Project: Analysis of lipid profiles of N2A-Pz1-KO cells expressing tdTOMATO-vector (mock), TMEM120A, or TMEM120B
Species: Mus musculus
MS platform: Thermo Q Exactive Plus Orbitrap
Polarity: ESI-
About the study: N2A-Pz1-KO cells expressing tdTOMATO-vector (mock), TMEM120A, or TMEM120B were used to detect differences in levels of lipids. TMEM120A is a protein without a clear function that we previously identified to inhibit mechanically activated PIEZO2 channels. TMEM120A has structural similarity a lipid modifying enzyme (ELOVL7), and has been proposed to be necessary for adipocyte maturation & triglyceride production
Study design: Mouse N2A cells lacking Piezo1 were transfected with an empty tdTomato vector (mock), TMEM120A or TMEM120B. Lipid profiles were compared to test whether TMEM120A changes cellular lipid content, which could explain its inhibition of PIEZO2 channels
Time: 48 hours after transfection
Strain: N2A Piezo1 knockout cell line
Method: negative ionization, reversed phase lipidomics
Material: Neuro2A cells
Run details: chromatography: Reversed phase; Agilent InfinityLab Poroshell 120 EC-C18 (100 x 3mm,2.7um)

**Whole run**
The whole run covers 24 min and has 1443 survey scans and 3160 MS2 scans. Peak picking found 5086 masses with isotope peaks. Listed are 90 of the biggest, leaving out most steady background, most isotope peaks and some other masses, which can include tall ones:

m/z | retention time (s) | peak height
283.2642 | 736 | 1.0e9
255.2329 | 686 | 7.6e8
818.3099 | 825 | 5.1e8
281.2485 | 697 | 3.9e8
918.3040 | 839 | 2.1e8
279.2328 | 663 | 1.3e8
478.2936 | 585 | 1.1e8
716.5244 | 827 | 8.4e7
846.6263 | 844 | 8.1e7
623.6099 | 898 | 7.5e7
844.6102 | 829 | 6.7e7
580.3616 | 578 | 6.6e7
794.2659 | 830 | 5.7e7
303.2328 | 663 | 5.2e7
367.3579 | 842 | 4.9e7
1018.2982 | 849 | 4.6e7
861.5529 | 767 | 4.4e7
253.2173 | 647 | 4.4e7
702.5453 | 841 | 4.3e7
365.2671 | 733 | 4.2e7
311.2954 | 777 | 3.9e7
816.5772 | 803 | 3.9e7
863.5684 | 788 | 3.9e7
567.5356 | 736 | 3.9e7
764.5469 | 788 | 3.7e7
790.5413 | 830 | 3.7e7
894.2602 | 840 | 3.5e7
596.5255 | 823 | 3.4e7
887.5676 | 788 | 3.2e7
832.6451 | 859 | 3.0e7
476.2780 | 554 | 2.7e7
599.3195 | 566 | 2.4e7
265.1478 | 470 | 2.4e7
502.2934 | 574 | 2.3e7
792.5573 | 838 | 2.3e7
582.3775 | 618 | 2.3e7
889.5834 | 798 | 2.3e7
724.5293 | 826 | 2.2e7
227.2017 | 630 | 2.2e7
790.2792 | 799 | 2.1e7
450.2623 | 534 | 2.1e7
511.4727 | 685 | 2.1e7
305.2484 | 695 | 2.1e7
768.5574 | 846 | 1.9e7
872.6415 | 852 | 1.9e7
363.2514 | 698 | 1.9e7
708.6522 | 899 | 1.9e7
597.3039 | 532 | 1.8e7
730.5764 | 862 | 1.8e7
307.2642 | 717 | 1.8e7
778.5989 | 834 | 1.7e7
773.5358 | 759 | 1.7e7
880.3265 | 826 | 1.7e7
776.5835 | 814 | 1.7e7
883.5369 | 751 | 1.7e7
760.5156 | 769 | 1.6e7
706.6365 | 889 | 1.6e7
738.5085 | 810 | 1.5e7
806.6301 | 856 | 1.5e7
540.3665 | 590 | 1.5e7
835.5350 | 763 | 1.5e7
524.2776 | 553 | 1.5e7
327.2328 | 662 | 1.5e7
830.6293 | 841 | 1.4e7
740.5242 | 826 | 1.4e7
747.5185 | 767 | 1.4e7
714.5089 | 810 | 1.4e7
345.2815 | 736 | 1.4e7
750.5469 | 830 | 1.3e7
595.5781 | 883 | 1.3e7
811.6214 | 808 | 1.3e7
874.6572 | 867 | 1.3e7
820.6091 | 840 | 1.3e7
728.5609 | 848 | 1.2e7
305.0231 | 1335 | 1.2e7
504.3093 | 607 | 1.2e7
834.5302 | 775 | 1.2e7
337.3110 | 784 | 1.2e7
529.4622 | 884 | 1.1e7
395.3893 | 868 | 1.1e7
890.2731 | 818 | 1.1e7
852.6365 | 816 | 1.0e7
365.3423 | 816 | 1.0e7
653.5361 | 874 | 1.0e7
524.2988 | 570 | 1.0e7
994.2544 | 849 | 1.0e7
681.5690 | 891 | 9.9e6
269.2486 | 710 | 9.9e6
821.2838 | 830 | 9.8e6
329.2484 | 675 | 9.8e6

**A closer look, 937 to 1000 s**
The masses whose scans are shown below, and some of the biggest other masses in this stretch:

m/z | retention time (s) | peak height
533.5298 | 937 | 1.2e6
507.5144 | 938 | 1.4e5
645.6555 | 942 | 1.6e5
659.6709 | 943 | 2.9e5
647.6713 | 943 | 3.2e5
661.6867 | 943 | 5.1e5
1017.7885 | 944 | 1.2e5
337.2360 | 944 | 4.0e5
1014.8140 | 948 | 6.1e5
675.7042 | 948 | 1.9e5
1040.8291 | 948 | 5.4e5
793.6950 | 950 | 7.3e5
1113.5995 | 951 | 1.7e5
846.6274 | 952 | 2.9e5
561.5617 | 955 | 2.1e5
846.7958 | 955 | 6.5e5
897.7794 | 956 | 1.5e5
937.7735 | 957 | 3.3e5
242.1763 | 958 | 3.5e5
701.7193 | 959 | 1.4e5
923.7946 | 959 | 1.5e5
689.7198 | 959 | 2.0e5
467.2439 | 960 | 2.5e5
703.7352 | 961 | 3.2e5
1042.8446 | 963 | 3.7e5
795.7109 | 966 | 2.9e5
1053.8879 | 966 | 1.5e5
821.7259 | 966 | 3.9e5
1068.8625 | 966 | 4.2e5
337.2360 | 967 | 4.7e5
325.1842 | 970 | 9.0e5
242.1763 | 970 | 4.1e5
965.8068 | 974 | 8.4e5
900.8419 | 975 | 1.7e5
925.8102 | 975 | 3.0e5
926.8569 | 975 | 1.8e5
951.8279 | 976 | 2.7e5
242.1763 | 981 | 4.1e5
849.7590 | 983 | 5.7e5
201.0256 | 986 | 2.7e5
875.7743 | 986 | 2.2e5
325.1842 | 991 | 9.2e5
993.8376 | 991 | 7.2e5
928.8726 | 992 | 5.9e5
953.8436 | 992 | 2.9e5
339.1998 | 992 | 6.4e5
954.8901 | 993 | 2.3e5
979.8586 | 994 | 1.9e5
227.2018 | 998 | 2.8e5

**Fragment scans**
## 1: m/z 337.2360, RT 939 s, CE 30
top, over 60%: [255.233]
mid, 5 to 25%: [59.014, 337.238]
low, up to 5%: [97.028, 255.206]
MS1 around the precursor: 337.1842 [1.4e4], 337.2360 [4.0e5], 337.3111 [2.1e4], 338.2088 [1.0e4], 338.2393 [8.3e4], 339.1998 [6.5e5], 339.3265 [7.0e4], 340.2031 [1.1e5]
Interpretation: Tentative composition C18H34NaO4-. This ion alone may not settle the call.
Fragment ions: m/z 59.014 C2H3O2-; m/z 255.233 C16H31O2-; m/z 337.238 C18H34NaO4- precursor

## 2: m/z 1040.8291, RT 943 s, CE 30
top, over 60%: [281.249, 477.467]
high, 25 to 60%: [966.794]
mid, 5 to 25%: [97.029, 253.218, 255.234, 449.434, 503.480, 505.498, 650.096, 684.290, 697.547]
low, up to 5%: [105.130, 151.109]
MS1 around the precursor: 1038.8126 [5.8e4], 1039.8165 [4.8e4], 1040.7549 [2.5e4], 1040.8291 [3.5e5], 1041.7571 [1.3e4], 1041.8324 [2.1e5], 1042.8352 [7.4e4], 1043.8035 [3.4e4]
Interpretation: Likely formula C58H112NO8P ([M+CH3COO]-, ion C60H115NO10P-). Likely class: Glycerophospholipids.
Fragment ions: m/z 97.029 C5H5O2-; m/z 253.218 C16H29O2-; m/z 255.234 C16H31O2-; m/z 281.249 C18H33O2-; m/z 449.434 C30H57O2-; m/z 477.467 C32H61O2-; m/z 503.480 C34H63O2-; m/z 505.498 C34H65O2-

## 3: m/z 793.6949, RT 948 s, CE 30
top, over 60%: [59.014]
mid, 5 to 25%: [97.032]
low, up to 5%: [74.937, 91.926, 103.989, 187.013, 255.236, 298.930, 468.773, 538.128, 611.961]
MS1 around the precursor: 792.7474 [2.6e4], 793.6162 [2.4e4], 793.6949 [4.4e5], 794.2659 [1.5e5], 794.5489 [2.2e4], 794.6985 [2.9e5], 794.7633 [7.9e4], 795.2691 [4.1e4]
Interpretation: Tentative composition C49H93O7-.
Fragment ions: m/z 59.014 C2H3O2-

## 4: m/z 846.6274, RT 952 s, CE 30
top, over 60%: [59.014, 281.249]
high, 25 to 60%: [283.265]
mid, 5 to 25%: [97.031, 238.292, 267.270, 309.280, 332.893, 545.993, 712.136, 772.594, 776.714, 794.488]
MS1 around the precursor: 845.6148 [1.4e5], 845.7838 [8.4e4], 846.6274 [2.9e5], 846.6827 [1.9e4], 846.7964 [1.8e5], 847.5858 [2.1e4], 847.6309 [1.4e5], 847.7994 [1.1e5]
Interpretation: The fragments point to phosphatidylcholine: PC 18:0_18:1, C44H86NO8P, [M+CH3COO]-. Chain lengths come from the fragments; sn-positions and double-bond positions are open.
Fragment ions: m/z 59.014 C2H3O2-; m/z 97.031 C5H5O2-; m/z 267.270 C18H35O-; m/z 281.249 C18H33O2-; m/z 283.265 C18H35O2-; m/z 309.280 C20H37O2-

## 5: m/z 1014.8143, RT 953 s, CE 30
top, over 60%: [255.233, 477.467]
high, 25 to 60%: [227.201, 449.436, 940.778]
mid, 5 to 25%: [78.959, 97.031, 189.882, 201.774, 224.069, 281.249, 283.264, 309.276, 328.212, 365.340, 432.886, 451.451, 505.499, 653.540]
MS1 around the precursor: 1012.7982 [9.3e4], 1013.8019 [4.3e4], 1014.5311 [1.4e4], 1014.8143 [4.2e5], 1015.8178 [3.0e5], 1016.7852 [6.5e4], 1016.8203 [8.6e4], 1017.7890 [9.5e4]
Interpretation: Tentative composition C58H113NO10P-.
Fragment ions: m/z 78.959 O3P-; m/z 224.069 C7H15NO5P-; m/z 227.201 C14H27O2-; m/z 255.233 C16H31O2-; m/z 281.249 C18H33O2-; m/z 283.264 C18H35O2-; m/z 328.212 C17H30NO5-; m/z 449.436 C30H57O2-; m/z 451.451 C30H59O2-; m/z 477.467 C32H61O2-; m/z 505.499 C34H65O2-; m/z 653.540 C39H73O7-

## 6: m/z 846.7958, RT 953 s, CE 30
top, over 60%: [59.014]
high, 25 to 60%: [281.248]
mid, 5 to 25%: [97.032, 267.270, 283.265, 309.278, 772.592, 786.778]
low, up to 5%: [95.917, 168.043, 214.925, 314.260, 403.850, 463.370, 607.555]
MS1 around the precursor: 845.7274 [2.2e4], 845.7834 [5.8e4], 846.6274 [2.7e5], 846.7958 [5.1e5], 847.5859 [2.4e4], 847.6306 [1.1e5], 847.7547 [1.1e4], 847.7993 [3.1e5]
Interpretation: Neutral losses: C2H4O2 to 786.778. By mass alone: 59.014 C2H3O2-.

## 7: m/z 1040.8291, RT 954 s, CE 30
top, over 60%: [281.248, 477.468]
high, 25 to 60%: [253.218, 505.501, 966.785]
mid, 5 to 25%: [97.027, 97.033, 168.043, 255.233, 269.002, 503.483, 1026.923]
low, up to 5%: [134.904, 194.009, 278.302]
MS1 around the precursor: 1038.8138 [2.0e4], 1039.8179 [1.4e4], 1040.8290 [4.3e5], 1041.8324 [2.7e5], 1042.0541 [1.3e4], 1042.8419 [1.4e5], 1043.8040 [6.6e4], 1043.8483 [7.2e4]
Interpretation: Likely formula C58H112NO8P ([M+CH3COO]-, ion C60H115NO10P-). Likely class: Glycerophospholipids.
Fragment ions: m/z 168.043 C4H11NO4P-; m/z 253.218 C16H29O2-; m/z 255.233 C16H31O2-; m/z 281.248 C18H33O2-; m/z 477.468 C32H61O2-; m/z 503.483 C34H63O2-; m/z 505.501 C34H65O2-; m/z 966.785 C57H109NO8P-

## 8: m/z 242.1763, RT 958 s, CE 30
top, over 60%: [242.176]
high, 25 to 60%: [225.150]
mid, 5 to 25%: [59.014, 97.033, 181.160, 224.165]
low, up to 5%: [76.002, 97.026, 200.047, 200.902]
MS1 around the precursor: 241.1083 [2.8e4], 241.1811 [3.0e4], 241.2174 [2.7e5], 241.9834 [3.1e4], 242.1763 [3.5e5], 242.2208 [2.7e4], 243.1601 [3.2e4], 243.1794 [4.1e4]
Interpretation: Likely formula C13H25NO3 ([M-H]-, ion C13H24NO3-). Likely class: Fatty Acyls.
Chance of each structure for C13H25NO3 [M-H]-: 13-amino-13-oxotridecanoic acid, NC(=O)CCCCCCCCCCCC(=O)O (in silico) 17%; other 83%
Fragment ions: m/z 59.014 C2H3O2-; m/z 181.160 C12H21O-; m/z 224.165 C13H22NO2-; m/z 225.150 C13H21O3-; m/z 242.176 C13H24NO3- precursor

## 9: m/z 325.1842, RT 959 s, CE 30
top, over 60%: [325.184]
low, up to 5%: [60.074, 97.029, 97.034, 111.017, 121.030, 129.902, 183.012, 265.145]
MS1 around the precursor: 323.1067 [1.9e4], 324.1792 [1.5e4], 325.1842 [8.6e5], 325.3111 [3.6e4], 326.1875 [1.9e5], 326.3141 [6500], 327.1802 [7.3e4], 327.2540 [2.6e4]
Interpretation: Likely formula C18H30O3S ([M-H]-, ion C18H29O3S-). Likely class: Benzene and substituted derivatives.
Fragment ions: m/z 97.029 C5H5O2-; m/z 121.030 C7H5O2-; m/z 183.012 C8H7O3S-; m/z 325.184 C18H29O3S- precursor

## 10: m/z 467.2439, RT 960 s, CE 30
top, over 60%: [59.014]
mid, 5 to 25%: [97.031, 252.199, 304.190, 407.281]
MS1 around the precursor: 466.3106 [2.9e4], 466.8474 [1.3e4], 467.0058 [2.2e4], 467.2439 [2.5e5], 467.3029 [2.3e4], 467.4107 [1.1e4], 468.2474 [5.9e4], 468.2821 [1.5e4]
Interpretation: By mass alone: 97.031 C5H5O2-, 59.014 C2H3O2-.

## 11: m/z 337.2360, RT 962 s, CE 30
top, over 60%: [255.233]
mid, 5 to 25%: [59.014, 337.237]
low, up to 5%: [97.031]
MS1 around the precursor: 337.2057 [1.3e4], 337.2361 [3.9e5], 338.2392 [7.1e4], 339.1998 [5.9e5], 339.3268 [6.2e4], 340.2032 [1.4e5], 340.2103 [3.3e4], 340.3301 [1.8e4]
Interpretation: Tentative composition C18H34NaO4-. This ion alone may not settle the call.
Fragment ions: m/z 59.014 C2H3O2-; m/z 255.233 C16H31O2-; m/z 337.237 C18H34NaO4- precursor

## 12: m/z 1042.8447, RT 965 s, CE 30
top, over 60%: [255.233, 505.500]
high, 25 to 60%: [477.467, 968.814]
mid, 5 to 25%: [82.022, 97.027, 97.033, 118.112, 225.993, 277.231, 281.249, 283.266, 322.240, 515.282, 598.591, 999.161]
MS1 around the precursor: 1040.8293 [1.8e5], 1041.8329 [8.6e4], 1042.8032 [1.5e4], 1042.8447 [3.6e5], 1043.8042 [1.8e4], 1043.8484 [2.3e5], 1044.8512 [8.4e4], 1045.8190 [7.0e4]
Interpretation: Likely formula C58H114NO8P ([M+CH3COO]-, ion C60H117NO10P-). Likely class: Glycerophospholipids.
Fragment ions: m/z 255.233 C16H31O2-; m/z 281.249 C18H33O2-; m/z 283.266 C18H35O2-; m/z 322.240 C19H32NO3-; m/z 477.467 C32H61O2-; m/z 505.500 C34H65O2-; m/z 598.591 C41H76NO-

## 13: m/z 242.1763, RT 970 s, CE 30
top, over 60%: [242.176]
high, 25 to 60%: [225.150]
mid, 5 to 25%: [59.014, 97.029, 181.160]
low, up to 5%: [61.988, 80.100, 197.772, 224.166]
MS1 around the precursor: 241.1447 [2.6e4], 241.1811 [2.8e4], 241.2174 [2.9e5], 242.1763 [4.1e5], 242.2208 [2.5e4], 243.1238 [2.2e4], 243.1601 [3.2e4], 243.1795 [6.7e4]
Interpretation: Ion formula C13H24NO3-; adduct and structure open. Likely class: Fatty Acyls.
Fragment ions: m/z 59.014 C2H3O2-; m/z 97.029 C5H5O2-; m/z 181.160 C12H21O-; m/z 224.166 C13H22NO2-; m/z 225.150 C13H21O3-; m/z 242.176 C13H24NO3- precursor

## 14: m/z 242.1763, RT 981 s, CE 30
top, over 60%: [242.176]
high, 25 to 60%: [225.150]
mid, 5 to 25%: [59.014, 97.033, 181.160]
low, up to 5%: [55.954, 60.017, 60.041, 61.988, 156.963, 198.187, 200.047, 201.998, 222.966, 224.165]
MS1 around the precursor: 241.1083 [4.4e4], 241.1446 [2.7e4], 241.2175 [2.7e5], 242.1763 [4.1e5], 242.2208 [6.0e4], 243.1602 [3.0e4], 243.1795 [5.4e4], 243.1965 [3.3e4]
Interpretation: Ion formula C13H24NO3-; adduct and structure open. Likely class: Fatty Acyls.
Fragment ions: m/z 59.014 C2H3O2-; m/z 181.160 C12H21O-; m/z 198.187 C12H24NO-; m/z 224.165 C13H22NO2-; m/z 225.150 C13H21O3-; m/z 242.176 C13H24NO3- precursor

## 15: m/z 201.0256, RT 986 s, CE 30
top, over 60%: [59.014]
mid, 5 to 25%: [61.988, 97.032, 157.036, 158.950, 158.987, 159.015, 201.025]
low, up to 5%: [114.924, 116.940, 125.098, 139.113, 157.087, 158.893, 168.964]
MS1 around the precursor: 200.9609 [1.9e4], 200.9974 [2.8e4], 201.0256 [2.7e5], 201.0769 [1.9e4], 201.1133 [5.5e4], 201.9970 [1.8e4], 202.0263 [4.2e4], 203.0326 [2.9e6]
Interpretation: Ranked ion formulas (unconfirmed): C5H5N4O5-, score 0.21.

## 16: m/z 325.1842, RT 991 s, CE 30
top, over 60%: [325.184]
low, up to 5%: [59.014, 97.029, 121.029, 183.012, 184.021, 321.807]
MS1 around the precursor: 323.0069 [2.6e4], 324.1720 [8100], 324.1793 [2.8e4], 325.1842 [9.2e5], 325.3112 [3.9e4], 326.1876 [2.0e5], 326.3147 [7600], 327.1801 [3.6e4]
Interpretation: Likely formula C18H30O3S ([M-H]-, ion C18H29O3S-). Likely class: Benzene and substituted derivatives.
Fragment ions: m/z 59.014 C2H3O2-; m/z 97.029 C5H5O2-; m/z 121.029 C7H5O2-; m/z 183.012 C8H7O3S-; m/z 184.021 C8H8O3S-•; m/z 325.184 C18H29O3S- precursor

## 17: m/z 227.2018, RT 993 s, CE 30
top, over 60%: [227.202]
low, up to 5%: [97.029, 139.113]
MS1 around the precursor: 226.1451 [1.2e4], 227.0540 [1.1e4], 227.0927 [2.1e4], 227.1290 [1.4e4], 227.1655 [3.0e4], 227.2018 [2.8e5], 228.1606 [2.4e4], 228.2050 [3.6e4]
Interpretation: Ion formula C14H27O2-; adduct and structure open.
Fragment ions: m/z 139.113 C9H15O-; m/z 227.202 C14H27O2- precursor

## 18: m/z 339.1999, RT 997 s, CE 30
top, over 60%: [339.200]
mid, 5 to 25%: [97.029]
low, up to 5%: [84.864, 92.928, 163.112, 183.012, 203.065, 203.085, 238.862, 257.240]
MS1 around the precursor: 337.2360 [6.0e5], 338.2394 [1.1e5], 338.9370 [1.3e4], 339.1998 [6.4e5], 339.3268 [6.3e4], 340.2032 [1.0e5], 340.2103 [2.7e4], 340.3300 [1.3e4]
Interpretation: Tentative composition C19H31O3S-.
Chance of each structure for C19H32O3S [M-H]-: 4-tridecylbenzenesulfonic acid, CCCCCCCCCCCCCc1ccc(S(=O)(=O)O)cc1 7%; 4-tridecan-3-ylbenzenesulfonic acid, CCCCCCCCCCC(CC)c1ccc(S(=O)(=O)O)cc1 5%; other 88%
Fragment ions: m/z 97.029 C5H5O2-; m/z 163.112 C11H15O-; m/z 183.012 C8H7O3S-; m/z 339.200 C19H31O3S- precursor

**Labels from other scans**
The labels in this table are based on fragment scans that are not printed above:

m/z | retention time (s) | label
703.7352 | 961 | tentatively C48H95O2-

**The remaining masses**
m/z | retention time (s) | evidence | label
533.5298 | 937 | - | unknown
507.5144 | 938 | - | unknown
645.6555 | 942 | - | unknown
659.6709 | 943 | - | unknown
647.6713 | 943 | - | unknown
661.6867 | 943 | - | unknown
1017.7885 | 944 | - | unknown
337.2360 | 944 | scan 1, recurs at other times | tentatively C18H34NaO4- (perhaps background, or a peak's tail)
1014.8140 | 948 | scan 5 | tentatively C58H113NO10P-
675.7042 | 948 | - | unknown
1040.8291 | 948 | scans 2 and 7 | probably C58H112NO8P [M+CH3COO]-
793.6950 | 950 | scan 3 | tentatively C49H93O7-
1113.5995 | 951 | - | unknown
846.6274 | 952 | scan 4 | PC 18:0_18:1, C44H86NO8P [M+CH3COO]-
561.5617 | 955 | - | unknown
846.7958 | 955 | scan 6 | unknown
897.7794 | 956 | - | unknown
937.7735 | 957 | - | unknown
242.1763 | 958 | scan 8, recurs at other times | probably C13H25NO3 [M-H]- (perhaps background, or a peak's tail)
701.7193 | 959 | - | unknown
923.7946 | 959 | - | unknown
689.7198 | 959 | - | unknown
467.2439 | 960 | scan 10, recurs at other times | unknown (perhaps background, or a peak's tail)
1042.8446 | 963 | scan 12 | probably C58H114NO8P [M+CH3COO]-
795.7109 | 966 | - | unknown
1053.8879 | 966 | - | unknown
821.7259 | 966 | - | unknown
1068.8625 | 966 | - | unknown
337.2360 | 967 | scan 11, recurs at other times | tentatively C18H34NaO4- (perhaps background, or a peak's tail)
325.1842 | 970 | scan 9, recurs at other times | probably C18H30O3S [M-H]- (perhaps background, or a peak's tail)
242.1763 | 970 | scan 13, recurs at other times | C13H24NO3- (perhaps background, or a peak's tail)
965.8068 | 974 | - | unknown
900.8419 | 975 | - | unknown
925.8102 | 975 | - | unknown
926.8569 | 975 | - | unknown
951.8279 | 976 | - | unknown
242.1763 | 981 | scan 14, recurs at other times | C13H24NO3- (perhaps background, or a peak's tail)
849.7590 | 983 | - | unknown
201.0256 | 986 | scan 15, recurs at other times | unknown (perhaps background, or a peak's tail)
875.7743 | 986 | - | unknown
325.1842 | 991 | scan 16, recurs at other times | probably C18H30O3S [M-H]- (perhaps background, or a peak's tail)
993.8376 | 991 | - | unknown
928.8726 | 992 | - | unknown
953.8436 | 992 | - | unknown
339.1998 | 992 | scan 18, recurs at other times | tentatively C19H31O3S- (perhaps background, or a peak's tail)
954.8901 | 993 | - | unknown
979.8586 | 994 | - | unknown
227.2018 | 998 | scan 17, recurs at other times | C14H27O2- (perhaps background, or a peak's tail)